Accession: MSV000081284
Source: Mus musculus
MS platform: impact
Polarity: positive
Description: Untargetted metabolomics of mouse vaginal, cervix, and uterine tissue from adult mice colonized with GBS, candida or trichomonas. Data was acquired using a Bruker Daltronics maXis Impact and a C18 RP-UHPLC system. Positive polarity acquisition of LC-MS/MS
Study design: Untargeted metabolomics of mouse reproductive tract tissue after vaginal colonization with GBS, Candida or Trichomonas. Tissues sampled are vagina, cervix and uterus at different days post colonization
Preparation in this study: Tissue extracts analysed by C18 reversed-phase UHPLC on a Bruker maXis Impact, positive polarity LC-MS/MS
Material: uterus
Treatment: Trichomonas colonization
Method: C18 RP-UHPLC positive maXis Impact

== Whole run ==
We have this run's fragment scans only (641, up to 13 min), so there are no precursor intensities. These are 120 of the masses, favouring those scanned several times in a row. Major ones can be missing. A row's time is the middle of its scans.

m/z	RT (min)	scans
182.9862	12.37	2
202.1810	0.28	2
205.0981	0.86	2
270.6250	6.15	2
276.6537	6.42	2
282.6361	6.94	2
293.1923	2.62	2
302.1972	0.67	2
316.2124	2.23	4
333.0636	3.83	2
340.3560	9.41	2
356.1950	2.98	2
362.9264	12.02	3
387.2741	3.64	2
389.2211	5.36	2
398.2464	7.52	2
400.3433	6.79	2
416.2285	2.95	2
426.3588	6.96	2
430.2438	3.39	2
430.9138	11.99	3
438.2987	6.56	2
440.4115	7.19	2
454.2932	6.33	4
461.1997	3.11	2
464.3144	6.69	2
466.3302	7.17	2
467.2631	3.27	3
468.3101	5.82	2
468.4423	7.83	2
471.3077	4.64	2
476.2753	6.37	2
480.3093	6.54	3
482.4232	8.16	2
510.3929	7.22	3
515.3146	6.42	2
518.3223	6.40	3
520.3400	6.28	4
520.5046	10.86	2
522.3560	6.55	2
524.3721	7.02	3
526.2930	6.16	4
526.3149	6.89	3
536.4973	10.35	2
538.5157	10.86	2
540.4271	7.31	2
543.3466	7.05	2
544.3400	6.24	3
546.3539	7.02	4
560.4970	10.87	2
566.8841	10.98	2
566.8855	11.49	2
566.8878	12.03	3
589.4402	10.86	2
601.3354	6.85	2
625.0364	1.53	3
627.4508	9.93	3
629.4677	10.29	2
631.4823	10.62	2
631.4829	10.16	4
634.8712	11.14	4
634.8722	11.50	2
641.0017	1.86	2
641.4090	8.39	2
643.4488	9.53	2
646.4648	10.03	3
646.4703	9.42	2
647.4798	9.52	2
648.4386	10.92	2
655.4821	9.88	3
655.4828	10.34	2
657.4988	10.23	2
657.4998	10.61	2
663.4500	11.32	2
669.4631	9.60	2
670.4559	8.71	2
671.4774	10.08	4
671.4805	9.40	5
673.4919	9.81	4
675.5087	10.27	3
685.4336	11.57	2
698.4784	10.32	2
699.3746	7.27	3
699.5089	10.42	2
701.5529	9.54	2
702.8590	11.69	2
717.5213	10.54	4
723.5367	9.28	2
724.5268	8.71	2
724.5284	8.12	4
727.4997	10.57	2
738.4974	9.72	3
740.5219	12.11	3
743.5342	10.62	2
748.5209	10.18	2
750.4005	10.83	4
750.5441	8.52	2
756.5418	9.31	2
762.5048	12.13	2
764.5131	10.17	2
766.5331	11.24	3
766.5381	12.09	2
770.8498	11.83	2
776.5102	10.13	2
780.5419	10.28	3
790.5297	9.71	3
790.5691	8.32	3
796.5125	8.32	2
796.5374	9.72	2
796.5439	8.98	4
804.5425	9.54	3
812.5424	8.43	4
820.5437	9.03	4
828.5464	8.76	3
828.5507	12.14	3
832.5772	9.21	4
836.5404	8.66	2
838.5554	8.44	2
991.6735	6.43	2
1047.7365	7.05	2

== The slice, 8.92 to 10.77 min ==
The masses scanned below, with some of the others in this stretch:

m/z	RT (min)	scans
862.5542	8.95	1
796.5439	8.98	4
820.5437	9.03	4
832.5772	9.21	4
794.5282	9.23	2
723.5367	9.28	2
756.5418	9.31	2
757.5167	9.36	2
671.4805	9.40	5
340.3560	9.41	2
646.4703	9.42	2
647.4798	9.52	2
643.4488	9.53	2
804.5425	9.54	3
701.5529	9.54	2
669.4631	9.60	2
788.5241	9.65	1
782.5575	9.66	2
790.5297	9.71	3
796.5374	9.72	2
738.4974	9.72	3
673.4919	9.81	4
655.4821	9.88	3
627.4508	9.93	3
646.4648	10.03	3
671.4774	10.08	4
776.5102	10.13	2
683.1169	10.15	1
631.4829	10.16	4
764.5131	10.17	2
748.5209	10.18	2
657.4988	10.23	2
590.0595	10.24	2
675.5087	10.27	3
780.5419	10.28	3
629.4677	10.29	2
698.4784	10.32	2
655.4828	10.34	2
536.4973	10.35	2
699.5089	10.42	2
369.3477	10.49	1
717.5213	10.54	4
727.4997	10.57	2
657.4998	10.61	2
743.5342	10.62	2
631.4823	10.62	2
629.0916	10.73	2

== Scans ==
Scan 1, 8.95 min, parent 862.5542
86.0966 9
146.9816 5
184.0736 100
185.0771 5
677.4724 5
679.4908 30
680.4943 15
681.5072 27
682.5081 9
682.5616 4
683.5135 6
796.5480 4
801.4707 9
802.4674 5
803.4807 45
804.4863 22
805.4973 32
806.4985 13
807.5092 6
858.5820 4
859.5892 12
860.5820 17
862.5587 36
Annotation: Losses from the precursor: C3H9N to 803.4807. Fragments with one fitting formula: 86.0966 C5H12N+.

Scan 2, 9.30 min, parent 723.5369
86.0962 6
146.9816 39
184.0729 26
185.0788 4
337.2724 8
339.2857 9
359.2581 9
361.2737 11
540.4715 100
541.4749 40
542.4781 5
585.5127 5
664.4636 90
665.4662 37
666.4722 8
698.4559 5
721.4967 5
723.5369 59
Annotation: Losses from the precursor: C3H9N to 664.4636. Fragments with one fitting formula: 86.0962 C5H12N+.

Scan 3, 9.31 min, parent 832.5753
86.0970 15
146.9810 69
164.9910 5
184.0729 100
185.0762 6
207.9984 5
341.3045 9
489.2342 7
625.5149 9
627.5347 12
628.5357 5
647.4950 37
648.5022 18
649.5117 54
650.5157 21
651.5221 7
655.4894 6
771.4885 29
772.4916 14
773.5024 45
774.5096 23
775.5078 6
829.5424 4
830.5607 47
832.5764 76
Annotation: Losses from the precursor: C3H9N to 773.5024. Fragments with one fitting formula: 86.0970 C5H12N+.

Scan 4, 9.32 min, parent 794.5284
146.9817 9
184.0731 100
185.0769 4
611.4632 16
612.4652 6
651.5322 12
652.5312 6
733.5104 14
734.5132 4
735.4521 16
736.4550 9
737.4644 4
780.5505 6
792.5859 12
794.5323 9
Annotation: Ion formula probably C42H78NNaO9P+. Another ion of the same compound would help confirm this. Confidence 0.52.
Assigned peaks: 146.9817: C2H5NaO4P+; 611.4632: C39H64O3P+; 736.4550: C38H68NNaO9P+ (C4H10 lost); 794.5323: precursor

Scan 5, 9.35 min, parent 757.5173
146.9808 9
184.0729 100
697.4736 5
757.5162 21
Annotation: A weak lead: PS O-34:5, C40H70NO9P, [M+NH4]+. A better scan would help confirm this. Confidence 0.59.

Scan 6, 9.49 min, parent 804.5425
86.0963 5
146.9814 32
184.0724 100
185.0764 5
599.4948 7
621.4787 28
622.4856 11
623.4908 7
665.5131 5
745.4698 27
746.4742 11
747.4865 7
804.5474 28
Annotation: Losses from the precursor: C3H9N to 745.4698. Fragments with one fitting formula: 86.0963 C5H12N+.

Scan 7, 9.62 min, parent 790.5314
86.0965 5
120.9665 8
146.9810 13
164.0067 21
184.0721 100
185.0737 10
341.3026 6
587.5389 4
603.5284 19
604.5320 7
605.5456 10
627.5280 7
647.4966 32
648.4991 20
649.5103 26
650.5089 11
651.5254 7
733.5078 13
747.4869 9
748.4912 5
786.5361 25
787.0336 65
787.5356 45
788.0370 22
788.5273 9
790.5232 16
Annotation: Ion formula probably C45H75NO8P+. The selected precursor is its M+2 isotope peak.

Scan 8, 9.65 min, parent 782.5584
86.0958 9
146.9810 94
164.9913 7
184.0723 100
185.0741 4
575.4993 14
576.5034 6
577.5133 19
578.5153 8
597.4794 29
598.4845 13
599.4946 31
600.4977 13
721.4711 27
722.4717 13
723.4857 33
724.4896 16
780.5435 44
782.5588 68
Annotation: Ion formula probably C42H80NNaO8P+. The selected precursor is its M+2 isotope peak. Confidence 0.68.

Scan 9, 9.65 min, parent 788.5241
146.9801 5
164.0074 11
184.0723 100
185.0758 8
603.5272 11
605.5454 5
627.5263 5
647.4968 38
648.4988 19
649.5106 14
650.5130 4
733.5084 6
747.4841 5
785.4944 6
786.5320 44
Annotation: Ion formula probably C45H75NO8P+.

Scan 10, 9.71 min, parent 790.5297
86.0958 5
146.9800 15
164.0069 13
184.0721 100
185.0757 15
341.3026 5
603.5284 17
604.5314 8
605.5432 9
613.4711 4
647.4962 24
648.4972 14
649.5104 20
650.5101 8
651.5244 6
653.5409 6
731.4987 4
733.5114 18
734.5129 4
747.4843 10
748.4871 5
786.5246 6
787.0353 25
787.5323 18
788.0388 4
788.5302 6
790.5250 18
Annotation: Ion formula probably C45H75NO8P+. The selected precursor is its M+2 isotope peak.

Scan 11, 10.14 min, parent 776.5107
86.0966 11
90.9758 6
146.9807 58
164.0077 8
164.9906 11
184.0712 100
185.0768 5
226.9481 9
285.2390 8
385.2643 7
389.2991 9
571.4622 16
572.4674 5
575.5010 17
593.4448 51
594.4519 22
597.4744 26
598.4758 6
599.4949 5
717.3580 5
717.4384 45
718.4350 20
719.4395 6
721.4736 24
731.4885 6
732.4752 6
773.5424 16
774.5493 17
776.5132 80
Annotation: Losses from the precursor: C3H9N to 717.4384. Fragments with one fitting formula: 86.0966 C5H12N+.

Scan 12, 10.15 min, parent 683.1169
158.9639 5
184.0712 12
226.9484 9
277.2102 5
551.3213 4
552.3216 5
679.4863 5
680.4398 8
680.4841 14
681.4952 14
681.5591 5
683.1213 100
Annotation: Likely inorganic or metal-containing ion. A better scan would help confirm this. Confidence 0.78.

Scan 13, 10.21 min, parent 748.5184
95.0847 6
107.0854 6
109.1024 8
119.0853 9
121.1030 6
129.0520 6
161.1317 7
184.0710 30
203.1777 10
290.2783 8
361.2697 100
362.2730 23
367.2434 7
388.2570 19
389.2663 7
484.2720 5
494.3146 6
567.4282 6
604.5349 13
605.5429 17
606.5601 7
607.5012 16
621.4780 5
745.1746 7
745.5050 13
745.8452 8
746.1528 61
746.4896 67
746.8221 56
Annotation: Losses from the precursor: C2H8NO4P to 607.5012. Fragments with one fitting formula: 119.0853 C9H11+, 109.1024 C8H13+, 107.0854 C8H11+.

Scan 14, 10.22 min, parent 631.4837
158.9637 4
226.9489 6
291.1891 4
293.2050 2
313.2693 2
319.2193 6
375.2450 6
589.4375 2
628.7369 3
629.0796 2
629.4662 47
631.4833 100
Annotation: Ranked ion formulas (unconfirmed): C34H68N2O6P+, score 0.09.

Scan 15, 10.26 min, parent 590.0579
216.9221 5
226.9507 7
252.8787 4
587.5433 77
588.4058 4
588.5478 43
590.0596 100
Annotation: Likely inorganic or metal-containing ion. Confidence 0.80.

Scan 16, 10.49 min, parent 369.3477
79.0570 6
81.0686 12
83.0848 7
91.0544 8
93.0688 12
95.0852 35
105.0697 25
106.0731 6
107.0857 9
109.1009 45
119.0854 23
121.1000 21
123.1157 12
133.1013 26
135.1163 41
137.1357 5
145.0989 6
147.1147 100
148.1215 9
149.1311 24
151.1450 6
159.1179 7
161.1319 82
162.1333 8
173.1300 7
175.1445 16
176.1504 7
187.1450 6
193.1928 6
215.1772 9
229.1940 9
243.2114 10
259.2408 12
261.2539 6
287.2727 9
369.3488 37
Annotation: Fragments with one fitting formula: 159.1179 C12H15+, 133.1013 C10H13+, 119.0854 C9H11+, 107.0857 C8H11+, 105.0697 C8H9+, 91.0544 C7H7+.

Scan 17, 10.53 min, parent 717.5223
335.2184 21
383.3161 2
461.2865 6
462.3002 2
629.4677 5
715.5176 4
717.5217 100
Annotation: Ranked ion formulas (unconfirmed): C38H74N2O8P+, score 0.09.

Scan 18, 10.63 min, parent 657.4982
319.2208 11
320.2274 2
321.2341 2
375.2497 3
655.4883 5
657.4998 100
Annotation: Ion formula probably C39H68NaO6+. The selected precursor is its M+2 isotope peak.

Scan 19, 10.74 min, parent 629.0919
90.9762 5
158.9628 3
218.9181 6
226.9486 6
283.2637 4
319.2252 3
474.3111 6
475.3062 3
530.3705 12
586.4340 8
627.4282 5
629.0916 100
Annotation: Likely inorganic or metal-containing ion. A better scan would help confirm this. Confidence 0.76.

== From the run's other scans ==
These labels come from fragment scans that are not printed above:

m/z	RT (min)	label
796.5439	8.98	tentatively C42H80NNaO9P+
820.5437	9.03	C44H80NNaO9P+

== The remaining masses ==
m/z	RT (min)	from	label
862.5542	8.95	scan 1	no label
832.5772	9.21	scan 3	no label
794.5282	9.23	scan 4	tentatively C42H78NNaO9P+
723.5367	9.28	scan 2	no label
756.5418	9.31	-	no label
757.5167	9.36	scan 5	tentatively PS O-34:5, C40H70NO9P [M+NH4]+
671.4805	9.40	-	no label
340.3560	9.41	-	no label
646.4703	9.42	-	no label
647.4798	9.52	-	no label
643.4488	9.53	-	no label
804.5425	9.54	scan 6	no label
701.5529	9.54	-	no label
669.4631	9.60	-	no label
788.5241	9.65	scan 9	tentatively C45H75NO8P+
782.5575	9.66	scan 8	perhaps an isotope peak of C42H80NNaO8P+
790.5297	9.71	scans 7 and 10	perhaps an isotope peak of C45H75NO8P+
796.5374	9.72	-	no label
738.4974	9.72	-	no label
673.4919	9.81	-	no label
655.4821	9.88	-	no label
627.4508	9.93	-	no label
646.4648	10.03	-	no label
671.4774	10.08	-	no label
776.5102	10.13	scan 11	no label
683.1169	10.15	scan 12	probably an inorganic or metal-containing ion
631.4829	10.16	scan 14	no label
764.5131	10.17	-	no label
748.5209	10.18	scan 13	no label
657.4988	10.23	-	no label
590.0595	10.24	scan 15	probably an inorganic or metal-containing ion
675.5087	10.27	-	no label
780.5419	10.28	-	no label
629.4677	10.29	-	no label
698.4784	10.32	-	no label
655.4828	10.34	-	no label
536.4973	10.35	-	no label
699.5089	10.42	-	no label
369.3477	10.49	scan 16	no label
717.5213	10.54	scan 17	no label
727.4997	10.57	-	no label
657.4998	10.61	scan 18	perhaps an isotope peak of C39H68NaO6+
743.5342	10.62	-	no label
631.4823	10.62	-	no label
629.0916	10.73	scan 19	probably an inorganic or metal-containing ion